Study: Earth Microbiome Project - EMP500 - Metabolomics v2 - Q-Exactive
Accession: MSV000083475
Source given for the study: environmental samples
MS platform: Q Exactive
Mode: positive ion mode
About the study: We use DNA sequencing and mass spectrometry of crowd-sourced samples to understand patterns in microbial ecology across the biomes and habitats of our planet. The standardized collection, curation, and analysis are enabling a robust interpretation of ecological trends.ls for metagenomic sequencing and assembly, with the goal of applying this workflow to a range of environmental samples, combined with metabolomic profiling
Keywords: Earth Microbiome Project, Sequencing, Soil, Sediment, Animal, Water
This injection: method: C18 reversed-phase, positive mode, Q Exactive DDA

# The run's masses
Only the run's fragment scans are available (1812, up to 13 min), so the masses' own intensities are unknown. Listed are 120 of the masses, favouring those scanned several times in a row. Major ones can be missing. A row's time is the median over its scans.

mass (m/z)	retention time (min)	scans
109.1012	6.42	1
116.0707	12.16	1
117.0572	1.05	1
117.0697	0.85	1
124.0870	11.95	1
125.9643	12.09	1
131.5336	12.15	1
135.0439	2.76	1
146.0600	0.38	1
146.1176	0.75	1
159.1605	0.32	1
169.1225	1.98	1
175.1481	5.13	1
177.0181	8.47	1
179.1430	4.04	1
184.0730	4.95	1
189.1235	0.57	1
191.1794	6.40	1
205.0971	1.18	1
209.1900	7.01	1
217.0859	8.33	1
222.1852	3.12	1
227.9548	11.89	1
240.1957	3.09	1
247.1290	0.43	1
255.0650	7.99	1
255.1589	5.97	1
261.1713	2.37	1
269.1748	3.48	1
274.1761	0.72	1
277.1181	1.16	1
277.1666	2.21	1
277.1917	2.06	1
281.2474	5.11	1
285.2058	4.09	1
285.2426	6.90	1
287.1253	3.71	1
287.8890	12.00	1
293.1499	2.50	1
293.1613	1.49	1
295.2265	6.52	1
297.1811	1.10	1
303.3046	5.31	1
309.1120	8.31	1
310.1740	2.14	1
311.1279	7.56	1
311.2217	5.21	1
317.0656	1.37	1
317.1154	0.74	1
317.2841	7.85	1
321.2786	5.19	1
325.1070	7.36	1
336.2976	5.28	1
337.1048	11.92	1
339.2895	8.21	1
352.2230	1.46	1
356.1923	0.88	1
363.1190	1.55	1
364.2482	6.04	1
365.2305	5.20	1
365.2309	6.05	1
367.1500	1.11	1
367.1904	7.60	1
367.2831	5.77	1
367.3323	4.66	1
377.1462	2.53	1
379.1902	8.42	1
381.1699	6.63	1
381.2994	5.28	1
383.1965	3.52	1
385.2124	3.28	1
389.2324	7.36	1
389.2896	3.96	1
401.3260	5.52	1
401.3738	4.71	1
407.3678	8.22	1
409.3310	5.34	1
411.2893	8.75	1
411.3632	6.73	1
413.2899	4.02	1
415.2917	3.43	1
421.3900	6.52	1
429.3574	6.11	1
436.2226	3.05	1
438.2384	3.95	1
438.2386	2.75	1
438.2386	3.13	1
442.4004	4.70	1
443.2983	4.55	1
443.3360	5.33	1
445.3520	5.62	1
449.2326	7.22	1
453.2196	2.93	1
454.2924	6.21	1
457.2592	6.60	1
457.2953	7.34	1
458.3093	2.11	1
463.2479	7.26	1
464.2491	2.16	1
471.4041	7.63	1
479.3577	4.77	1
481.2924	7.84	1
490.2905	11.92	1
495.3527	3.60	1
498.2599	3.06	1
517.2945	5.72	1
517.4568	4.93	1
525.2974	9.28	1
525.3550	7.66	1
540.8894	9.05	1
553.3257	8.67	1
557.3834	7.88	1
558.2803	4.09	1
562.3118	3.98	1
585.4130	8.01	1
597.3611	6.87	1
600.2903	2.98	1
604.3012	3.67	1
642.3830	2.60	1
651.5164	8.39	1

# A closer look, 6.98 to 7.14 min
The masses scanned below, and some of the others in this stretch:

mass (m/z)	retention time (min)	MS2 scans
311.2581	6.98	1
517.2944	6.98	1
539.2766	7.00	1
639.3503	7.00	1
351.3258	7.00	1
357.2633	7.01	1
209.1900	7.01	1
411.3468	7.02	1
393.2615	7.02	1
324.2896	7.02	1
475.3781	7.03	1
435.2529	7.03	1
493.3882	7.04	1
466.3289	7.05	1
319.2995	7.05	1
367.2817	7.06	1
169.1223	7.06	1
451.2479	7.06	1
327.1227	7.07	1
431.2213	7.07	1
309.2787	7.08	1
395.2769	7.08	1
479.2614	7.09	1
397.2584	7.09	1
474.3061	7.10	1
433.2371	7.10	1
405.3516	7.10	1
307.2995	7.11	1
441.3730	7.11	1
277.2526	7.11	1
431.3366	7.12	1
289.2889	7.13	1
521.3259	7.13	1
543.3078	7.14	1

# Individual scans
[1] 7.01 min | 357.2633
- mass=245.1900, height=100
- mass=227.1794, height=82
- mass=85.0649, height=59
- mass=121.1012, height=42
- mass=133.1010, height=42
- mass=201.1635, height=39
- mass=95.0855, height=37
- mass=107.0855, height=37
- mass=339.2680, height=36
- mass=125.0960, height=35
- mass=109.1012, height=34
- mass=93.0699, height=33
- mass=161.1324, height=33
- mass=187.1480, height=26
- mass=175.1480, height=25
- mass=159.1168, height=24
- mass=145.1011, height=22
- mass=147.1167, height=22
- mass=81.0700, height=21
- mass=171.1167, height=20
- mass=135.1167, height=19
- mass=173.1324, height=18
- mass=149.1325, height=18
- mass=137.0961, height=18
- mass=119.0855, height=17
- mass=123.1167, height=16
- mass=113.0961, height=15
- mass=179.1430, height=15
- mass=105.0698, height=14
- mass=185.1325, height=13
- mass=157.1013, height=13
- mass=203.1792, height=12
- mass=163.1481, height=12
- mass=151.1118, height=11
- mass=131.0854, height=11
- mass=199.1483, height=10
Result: Ion formula probably C20H37O5+.
Fragment ions: 81.0700 C6H9+; 85.0649 C5H9O+; 93.0699 C7H9+; 95.0855 C7H11+; 105.0698 C8H9+; 107.0855 C8H11+; 109.1012 C8H13+; 113.0961 C7H13O+; 119.0855 C9H11+; 125.0960 C8H13O+; 131.0854 C10H11+; 137.0961 C9H13O+; 145.1011 C11H13+; 147.1167 C11H15+; 149.1325 C11H17+; 151.1118 C10H15O+; 157.1013 C12H13+; 159.1168 C12H15+; 161.1324 C12H17+; 163.1481 C12H19+; 171.1167 C13H15+; 173.1324 C13H17+; 175.1480 C13H19+; 179.1430 C12H19O+; 185.1325 C14H17+; 187.1480 C14H19+; 227.1794 C17H23+; 245.1900 C17H25O+
Candidates for C20H36O5 [M+H]+, with the chance of each: Lagochilin, CC1CCC2C(C)(CO)C(O)CCC2(C)C12CCC(CO)(CCO)O2 0.10; none of these 0.90

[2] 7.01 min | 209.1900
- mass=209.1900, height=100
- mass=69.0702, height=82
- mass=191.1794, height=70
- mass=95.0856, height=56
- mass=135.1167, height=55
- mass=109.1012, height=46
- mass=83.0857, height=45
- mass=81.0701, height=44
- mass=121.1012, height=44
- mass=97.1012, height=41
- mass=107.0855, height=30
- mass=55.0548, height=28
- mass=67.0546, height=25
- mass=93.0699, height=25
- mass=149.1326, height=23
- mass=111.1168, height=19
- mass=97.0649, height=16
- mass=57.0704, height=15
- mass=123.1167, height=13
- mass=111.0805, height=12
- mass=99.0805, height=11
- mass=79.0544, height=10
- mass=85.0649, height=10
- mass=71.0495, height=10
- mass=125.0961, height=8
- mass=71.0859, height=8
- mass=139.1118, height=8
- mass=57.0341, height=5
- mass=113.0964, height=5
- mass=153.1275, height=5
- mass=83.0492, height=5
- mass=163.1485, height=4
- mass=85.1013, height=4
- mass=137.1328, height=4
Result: Ion C14H25O+, likely [M+H-H2O]+ of C14H26O2; structure open.
Fragment ions: 55.0548 C4H7+; 57.0341 C3H5O+; 57.0704 C4H9+; 67.0546 C5H7+; 69.0702 C5H9+; 71.0495 C4H7O+; 71.0859 C5H11+; 79.0544 C6H7+; 81.0701 C6H9+; 83.0492 C5H7O+; 83.0857 C6H11+; 85.0649 C5H9O+; 85.1013 C6H13+; 93.0699 C7H9+; 95.0856 C7H11+; 97.0649 C6H9O+; 97.1012 C7H13+; 99.0805 C6H11O+; 107.0855 C8H11+; 109.1012 C8H13+; 111.0805 C7H11O+ (C7H14 lost); 111.1168 C8H15+ (C6H10O lost); 113.0964 C7H13O+ (C7H12 lost); 125.0961 C8H13O+ (C6H12 lost); 137.1328 C10H17+ (C4H8O lost); 139.1118 C9H15O+ (C5H10 lost); 149.1326 C11H17+ (C3H8O lost); 153.1275 C10H17O+ (C4H8 lost); 163.1485 C12H19+ (C2H6O lost); 191.1794 C14H23+ (H2O lost); 209.1900 precursor

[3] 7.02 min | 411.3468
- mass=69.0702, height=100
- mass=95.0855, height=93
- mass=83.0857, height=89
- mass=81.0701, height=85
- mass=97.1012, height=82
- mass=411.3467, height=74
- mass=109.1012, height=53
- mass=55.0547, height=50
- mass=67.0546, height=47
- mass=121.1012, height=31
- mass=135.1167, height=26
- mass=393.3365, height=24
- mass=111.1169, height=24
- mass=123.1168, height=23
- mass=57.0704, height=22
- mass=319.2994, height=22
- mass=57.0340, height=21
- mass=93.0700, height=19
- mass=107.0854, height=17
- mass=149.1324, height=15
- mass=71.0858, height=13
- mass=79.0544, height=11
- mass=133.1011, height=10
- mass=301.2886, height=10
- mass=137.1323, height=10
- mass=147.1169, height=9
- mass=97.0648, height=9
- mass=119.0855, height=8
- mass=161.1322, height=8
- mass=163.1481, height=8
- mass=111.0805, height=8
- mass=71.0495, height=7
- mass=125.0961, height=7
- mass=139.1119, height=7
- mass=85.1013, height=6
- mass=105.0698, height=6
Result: Ion formula C25H47O4+; adduct and structure open.
Fragment ions: 55.0547 C4H7+; 57.0340 C3H5O+; 57.0704 C4H9+; 67.0546 C5H7+; 69.0702 C5H9+; 71.0495 C4H7O+; 71.0858 C5H11+; 79.0544 C6H7+; 81.0701 C6H9+; 83.0857 C6H11+; 85.1013 C6H13+; 93.0700 C7H9+; 95.0855 C7H11+; 97.0648 C6H9O+; 97.1012 C7H13+; 105.0698 C8H9+; 107.0854 C8H11+; 109.1012 C8H13+; 111.0805 C7H11O+; 111.1169 C8H15+; 119.0855 C9H11+; 125.0961 C8H13O+; 137.1323 C10H17+; 139.1119 C9H15O+; 147.1169 C11H15+; 149.1324 C11H17+; 161.1322 C12H17+; 163.1481 C12H19+; 301.2886 C22H37+; 319.2994 C22H39O+ (C3H8O3 lost); 393.3365 C25H45O3+ (H2O lost); 411.3467 precursor

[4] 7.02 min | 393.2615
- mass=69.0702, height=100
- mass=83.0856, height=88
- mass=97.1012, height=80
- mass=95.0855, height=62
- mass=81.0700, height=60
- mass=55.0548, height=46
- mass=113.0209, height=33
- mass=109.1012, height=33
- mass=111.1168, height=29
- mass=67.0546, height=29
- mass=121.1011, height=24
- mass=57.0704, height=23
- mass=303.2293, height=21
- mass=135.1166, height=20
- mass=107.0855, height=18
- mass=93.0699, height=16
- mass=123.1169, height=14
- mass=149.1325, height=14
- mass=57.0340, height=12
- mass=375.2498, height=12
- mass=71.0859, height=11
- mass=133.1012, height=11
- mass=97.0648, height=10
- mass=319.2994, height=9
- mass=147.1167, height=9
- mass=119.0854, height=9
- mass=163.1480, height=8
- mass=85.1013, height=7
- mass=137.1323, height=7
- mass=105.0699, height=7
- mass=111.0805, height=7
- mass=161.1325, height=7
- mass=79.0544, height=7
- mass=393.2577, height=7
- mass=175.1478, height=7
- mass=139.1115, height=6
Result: Ion formula C21H38NaO5+; adduct and structure open. This ion alone may not settle the call.
Fragment ions: 55.0548 C4H7+; 57.0340 C3H5O+; 57.0704 C4H9+; 67.0546 C5H7+; 69.0702 C5H9+; 71.0859 C5H11+; 79.0544 C6H7+; 81.0700 C6H9+; 83.0856 C6H11+; 85.1013 C6H13+; 93.0699 C7H9+; 95.0855 C7H11+; 97.0648 C6H9O+; 97.1012 C7H13+; 105.0699 C8H9+; 107.0855 C8H11+; 109.1012 C8H13+; 111.0805 C7H11O+; 111.1168 C8H15+; 113.0209 C3H6NaO3+; 119.0854 C9H11+; 137.1323 C10H17+; 139.1115 C9H15O+; 147.1167 C11H15+; 149.1325 C11H17+; 161.1325 C12H17+; 163.1480 C12H19+; 175.1478 C13H19+; 303.2293 C18H32NaO2+ (C3H6O3 lost); 375.2498 C21H36NaO4+ (H2O lost); 393.2577 precursor

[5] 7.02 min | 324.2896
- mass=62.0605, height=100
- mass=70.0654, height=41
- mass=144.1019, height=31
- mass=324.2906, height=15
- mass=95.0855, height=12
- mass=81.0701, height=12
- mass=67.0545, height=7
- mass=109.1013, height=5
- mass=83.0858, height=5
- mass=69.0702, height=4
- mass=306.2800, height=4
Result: NAE 18:2, C20H37NO2, [M+H]+; N-acylethanolamine by its class-specific fragments.
Fragment ions: 62.0605 C2H8NO+; 67.0545 C5H7+; 69.0702 C5H9+; 70.0654 C4H8N+; 81.0701 C6H9+; 83.0858 C6H11+; 95.0855 C7H11+; 109.1013 C8H13+; 144.1019 C7H14NO2+; 306.2800 C20H36NO+ (H2O lost); 324.2906 precursor

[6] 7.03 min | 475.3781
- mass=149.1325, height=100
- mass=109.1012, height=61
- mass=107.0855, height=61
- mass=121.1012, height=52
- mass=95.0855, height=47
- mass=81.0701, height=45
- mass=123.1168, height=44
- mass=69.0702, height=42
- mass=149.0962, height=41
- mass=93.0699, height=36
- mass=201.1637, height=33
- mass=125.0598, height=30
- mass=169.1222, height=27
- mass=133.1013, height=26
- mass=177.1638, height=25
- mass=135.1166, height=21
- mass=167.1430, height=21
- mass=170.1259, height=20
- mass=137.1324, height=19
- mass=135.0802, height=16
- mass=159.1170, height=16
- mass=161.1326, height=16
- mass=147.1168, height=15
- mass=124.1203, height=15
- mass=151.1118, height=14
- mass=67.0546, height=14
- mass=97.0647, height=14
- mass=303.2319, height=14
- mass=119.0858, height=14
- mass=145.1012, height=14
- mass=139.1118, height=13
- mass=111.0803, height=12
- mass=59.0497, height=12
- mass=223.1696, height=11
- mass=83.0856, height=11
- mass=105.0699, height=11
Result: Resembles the [M+H]+ spectrum of 11-oxo-alpha-amyrin (CC1CCC2(C)CCC3(C)C(=CC(=O)C4C5(C)CCC(O)C(C)(C)C5CCC43C)C2C1C, m/z 441.3727); the precursor differs by +H2O2. So [M+H]+ of C30H50O4. The link is tentative.
Fragment ions: 67.0546 C5H7+; 69.0702 C5H9+; 81.0701 C6H9+; 83.0856 C6H11+; 93.0699 C7H9+; 95.0855 C7H11+; 105.0699 C8H9+; 107.0855 C8H11+; 109.1012 C8H13+; 119.0858 C9H11+; 135.0802 C9H11O+; 137.1324 C10H17+; 145.1012 C11H13+; 147.1168 C11H15+; 149.0962 C10H13O+; 149.1325 C11H17+; 159.1170 C12H15+; 161.1326 C12H17+; 169.1222 C10H17O2+; 177.1638 C13H21+; 223.1696 C14H23O2+

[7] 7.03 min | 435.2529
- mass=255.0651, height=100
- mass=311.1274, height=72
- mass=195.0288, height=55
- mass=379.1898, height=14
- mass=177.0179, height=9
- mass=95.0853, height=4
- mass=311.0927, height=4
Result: Ion C28H35O4+, likely [M+H]+ of C28H34O4; structure open.
Fragment ions: 95.0853 C7H11+; 177.0179 C9H5O4+; 255.0651 C15H11O4+; 311.1274 C19H19O4+; 379.1898 C24H27O4+ (C4H8 lost)

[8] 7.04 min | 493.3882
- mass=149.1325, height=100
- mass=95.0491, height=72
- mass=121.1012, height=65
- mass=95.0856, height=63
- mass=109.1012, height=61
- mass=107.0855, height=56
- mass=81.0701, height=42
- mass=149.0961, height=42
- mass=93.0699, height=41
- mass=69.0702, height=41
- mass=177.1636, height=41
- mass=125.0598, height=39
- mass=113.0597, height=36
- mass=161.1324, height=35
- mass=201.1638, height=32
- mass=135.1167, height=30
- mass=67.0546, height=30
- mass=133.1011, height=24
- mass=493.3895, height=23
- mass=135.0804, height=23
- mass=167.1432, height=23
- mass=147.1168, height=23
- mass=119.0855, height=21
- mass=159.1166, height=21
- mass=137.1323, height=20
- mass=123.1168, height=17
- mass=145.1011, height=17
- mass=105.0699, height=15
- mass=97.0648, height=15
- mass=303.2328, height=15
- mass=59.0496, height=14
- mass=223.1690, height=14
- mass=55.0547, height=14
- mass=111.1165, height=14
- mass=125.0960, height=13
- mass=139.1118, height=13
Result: Ion C30H53O5+, likely [M+H]+ of C30H52O5; structure open.
Fragment ions: 55.0547 C4H7+; 59.0496 C3H7O+; 67.0546 C5H7+; 69.0702 C5H9+; 81.0701 C6H9+; 93.0699 C7H9+; 95.0491 C6H7O+; 95.0856 C7H11+; 97.0648 C6H9O+; 105.0699 C8H9+; 107.0855 C8H11+; 109.1012 C8H13+; 111.1165 C8H15+; 113.0597 C6H9O2+; 119.0855 C9H11+; 125.0598 C7H9O2+; 125.0960 C8H13O+; 135.0804 C9H11O+; 137.1323 C10H17+; 139.1118 C9H15O+; 145.1011 C11H13+; 147.1168 C11H15+; 149.0961 C10H13O+; 149.1325 C11H17+; 159.1166 C12H15+; 161.1324 C12H17+; 167.1432 C11H19O+; 177.1636 C13H21+; 201.1638 C15H21+; 223.1690 C14H23O2+; 303.2328 C20H31O2+; 493.3895 precursor

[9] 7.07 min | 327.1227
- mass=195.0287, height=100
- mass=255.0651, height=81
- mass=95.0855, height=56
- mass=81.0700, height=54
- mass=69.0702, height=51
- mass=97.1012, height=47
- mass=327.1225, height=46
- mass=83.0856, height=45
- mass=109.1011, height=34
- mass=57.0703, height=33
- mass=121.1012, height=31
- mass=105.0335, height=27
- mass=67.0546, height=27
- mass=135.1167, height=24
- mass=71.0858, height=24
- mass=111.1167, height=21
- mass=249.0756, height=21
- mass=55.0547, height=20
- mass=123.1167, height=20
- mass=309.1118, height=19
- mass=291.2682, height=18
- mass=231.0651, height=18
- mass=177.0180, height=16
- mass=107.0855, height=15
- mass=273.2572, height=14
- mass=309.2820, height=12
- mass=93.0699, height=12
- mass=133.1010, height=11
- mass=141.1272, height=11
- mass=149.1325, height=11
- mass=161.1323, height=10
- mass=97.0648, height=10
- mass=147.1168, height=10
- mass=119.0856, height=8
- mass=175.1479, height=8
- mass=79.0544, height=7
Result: Ion formula C19H19O5+; adduct and structure open.
Fragment ions: 55.0547 C4H7+; 57.0703 C4H9+; 67.0546 C5H7+; 69.0702 C5H9+; 71.0858 C5H11+; 79.0544 C6H7+; 81.0700 C6H9+; 83.0856 C6H11+; 93.0699 C7H9+; 95.0855 C7H11+; 97.0648 C6H9O+; 97.1012 C7H13+; 105.0335 C7H5O+; 107.0855 C8H11+; 109.1011 C8H13+; 119.0856 C9H11+; 147.1168 C11H15+; 177.0180 C9H5O4+; 195.0287 C9H7O5+; 231.0651 C13H11O4+ (C6H8O lost); 249.0756 C13H13O5+ (C6H6 lost); 255.0651 C15H11O4+ (C4H8O lost); 309.1118 C19H17O4+ (H2O lost); 327.1225 precursor

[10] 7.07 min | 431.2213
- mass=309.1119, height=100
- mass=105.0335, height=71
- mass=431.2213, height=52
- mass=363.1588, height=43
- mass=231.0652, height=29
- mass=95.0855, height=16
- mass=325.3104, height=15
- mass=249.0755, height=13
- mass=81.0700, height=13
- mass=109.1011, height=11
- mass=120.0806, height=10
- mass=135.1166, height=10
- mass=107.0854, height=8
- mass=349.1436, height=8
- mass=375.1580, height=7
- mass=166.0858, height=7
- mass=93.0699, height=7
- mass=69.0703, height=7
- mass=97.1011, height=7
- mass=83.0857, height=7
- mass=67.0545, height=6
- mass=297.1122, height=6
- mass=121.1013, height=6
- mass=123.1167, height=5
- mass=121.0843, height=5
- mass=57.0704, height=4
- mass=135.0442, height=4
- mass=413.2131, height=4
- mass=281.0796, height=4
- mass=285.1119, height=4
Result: Ion formula C28H31O4+; adduct and structure open. Class: Benzene and substituted derivatives.
Fragment ions: 57.0704 C4H9+; 67.0545 C5H7+; 69.0703 C5H9+; 81.0700 C6H9+; 83.0857 C6H11+; 93.0699 C7H9+; 95.0855 C7H11+; 97.1011 C7H13+; 105.0335 C7H5O+; 107.0854 C8H11+; 109.1011 C8H13+; 135.0442 C8H7O2+; 231.0652 C13H11O4+; 285.1119 C17H17O4+; 297.1122 C18H17O4+; 309.1119 C19H17O4+; 349.1436 C22H21O4+ (C6H10 lost); 363.1588 C23H23O4+ (C5H8 lost); 375.1580 C24H23O4+ (C4H8 lost); 431.2213 precursor

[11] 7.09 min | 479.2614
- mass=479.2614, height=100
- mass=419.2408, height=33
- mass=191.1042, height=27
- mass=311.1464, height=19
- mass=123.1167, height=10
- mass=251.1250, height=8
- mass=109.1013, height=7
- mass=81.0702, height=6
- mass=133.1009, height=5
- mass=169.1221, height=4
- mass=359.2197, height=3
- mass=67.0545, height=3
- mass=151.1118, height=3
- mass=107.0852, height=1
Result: Ion C24H40NaO8+, likely [M+Na]+ of C24H40O8; structure open.
Fragment ions: 67.0545 C5H7+; 81.0702 C6H9+; 107.0852 C8H11+; 109.1013 C8H13+; 151.1118 C10H15O+; 169.1221 C10H17O2+; 191.1042 C10H16NaO2+; 251.1250 C12H20NaO4+; 311.1464 C14H24NaO6+; 359.2197 C20H32NaO4+; 419.2408 C22H36NaO6+ (C2H4O2 lost); 479.2614 precursor

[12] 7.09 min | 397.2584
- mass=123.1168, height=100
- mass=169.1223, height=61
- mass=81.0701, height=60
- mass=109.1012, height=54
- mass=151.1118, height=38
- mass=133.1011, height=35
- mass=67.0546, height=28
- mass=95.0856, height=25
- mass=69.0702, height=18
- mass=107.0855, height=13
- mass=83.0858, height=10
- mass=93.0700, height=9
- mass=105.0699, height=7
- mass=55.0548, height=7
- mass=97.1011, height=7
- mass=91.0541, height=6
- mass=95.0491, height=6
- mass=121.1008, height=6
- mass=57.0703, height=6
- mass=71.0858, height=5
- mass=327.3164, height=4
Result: Ion formula C22H37O6+; adduct and structure open.
Fragment ions: 55.0548 C4H7+; 57.0703 C4H9+; 67.0546 C5H7+; 69.0702 C5H9+; 71.0858 C5H11+; 81.0701 C6H9+; 83.0858 C6H11+; 91.0541 C7H7+; 93.0700 C7H9+; 95.0491 C6H7O+; 95.0856 C7H11+; 97.1011 C7H13+; 105.0699 C8H9+; 107.0855 C8H11+; 109.1012 C8H13+; 151.1118 C10H15O+; 169.1223 C10H17O2+

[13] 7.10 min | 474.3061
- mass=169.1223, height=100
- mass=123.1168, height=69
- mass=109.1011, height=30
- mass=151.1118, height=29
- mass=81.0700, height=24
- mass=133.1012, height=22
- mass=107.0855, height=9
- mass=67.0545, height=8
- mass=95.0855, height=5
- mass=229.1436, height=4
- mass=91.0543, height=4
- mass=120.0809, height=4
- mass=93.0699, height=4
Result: Appears at about the same time as scan 11, and together they fit one molecule, C24H40O8, as [M+Na]+ there and [M+NH4]+ here. So this ion is probably C24H44NO8+.
Fragment ions: 67.0545 C5H7+; 81.0700 C6H9+; 91.0543 C7H7+; 93.0699 C7H9+; 95.0855 C7H11+; 107.0855 C8H11+; 109.1011 C8H13+; 151.1118 C10H15O+; 169.1223 C10H17O2+; 229.1436 C12H21O4+

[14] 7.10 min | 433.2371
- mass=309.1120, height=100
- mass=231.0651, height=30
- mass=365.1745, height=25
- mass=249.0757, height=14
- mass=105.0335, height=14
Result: Ion C28H33O4+, likely [M+H]+ of C28H32O4; structure open. Class: Benzene and substituted derivatives.
Fragment ions: 105.0335 C7H5O+; 231.0651 C13H11O4+; 309.1120 C19H17O4+; 365.1745 C23H25O4+ (C5H8 lost)
Candidates for C28H32O4 [M+H]+, with the chance of each: C=C(C)C(CC=C(C)C)Cc1c(O)c2c(c(C(=O)c3ccccc3)c1O)OC(C)(C)C=C2 (in silico) 0.04; CC(C)=CCCC(C)=CCc1c(O)c2c(c(C(=O)c3ccccc3)c1O)OC(C)(C)C=C2 (in silico) 0.04; CC(C)=CCCC(C)=CCc1c(O)c(C(=O)c2ccccc2)c(O)c2c1OC(C)(C)C=C2 (in silico) 0.03; none of these 0.89

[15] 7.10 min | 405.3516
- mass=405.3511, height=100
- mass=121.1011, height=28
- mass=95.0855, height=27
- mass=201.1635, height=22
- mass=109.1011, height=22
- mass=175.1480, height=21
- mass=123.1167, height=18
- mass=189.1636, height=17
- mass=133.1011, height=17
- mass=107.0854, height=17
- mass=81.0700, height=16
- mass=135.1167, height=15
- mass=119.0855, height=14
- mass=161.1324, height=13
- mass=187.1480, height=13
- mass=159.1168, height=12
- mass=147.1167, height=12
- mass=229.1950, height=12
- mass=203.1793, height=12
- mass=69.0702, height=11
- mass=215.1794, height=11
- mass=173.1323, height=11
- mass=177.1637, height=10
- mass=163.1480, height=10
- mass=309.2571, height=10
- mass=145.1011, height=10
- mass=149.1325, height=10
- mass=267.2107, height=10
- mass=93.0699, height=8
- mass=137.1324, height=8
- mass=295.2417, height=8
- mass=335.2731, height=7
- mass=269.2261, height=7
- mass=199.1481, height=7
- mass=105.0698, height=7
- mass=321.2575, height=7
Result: Ion formula C30H45+; adduct and structure open.
Fragment ions: 69.0702 C5H9+; 81.0700 C6H9+; 93.0699 C7H9+; 95.0855 C7H11+; 105.0698 C8H9+; 107.0854 C8H11+; 109.1011 C8H13+; 119.0855 C9H11+; 137.1324 C10H17+; 145.1011 C11H13+; 147.1167 C11H15+; 149.1325 C11H17+; 159.1168 C12H15+; 161.1324 C12H17+; 163.1480 C12H19+; 173.1323 C13H17+; 175.1480 C13H19+; 177.1637 C13H21+; 187.1480 C14H19+; 189.1636 C14H21+; 199.1481 C15H19+; 201.1635 C15H21+; 203.1793 C15H23+; 215.1794 C16H23+; 229.1950 C17H25+; 267.2107 C20H27+; 269.2261 C20H29+; 295.2417 C22H31+; 309.2571 C23H33+ (C7H12 lost); 321.2575 C24H33+ (C6H12 lost); 335.2731 C25H35+ (C5H10 lost); 405.3511 precursor

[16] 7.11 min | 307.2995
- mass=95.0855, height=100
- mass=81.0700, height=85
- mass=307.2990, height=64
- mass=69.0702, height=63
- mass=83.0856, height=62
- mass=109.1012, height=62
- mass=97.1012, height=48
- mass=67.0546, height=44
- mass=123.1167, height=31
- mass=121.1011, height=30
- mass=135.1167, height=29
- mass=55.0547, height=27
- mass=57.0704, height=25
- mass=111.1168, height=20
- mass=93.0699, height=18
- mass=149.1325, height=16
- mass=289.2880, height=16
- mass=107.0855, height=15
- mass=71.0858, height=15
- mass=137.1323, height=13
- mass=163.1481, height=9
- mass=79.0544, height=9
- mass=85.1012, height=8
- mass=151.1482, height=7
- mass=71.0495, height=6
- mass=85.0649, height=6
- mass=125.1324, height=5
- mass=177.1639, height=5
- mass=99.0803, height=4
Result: Ion formula C21H39O+; adduct and structure open.
Fragment ions: 55.0547 C4H7+; 57.0704 C4H9+; 67.0546 C5H7+; 69.0702 C5H9+; 71.0495 C4H7O+; 71.0858 C5H11+; 79.0544 C6H7+; 81.0700 C6H9+; 83.0856 C6H11+; 85.0649 C5H9O+; 85.1012 C6H13+; 93.0699 C7H9+; 95.0855 C7H11+; 97.1012 C7H13+; 99.0803 C6H11O+; 107.0855 C8H11+; 109.1012 C8H13+; 111.1168 C8H15+; 125.1324 C9H17+; 137.1323 C10H17+; 149.1325 C11H17+; 151.1482 C11H19+; 163.1481 C12H19+; 177.1639 C13H21+; 289.2880 C21H37+ (H2O lost); 307.2990 precursor

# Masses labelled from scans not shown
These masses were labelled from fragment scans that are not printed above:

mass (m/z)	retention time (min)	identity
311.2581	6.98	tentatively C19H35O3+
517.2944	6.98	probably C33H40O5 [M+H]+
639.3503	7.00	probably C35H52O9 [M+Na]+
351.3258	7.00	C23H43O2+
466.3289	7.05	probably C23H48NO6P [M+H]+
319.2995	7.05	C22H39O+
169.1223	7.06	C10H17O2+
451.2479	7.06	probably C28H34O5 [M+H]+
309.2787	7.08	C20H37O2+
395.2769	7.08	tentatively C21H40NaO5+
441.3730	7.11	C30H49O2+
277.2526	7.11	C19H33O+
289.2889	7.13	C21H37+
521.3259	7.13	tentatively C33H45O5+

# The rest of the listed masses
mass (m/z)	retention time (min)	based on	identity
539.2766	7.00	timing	probably [M+Na]+ of the molecule that gives 517.2944 (C33H40O5)
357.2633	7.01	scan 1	tentatively C20H37O5+
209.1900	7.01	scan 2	probably C14H26O2 [M+H-H2O]+
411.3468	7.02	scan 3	C25H47O4+
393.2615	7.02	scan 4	probably C21H38NaO5+
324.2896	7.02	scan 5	NAE 18:2, C20H37NO2 [M+H]+
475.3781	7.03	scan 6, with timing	probably [M+H-H2O]+ of the molecule that gives 493.3882 (C30H52O5)
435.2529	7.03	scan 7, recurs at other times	probably C28H34O4 [M+H]+ (perhaps background, or a peak's tail)
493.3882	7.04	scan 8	probably C30H52O5 [M+H]+
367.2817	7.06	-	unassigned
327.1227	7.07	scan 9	C19H19O5+
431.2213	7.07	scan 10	C28H31O4+
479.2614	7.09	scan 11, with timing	probably [M+Na]+ of the molecule that gives 474.3061 (C24H40O8)
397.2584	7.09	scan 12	C22H37O6+
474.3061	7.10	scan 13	probably C24H40O8 [M+NH4]+
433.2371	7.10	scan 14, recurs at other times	probably C28H32O4 [M+H]+ (perhaps background, or a peak's tail)
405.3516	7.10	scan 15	C30H45+
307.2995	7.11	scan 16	C21H39O+
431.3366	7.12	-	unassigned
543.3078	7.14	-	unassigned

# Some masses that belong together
- At 6.98 min, 2 masses probably come from one molecule, C33H40O5: 517.2944 [M+H]+ and 539.2766 [M+Na]+.
- At 7.04 min, 2 masses probably come from one molecule, C30H52O5: 493.3882 [M+H]+ and 475.3781 [M+H-H2O]+.
- At 7.10 min, 2 masses probably come from one molecule, C24H40O8: 474.3061 [M+NH4]+ and 479.2614 [M+Na]+.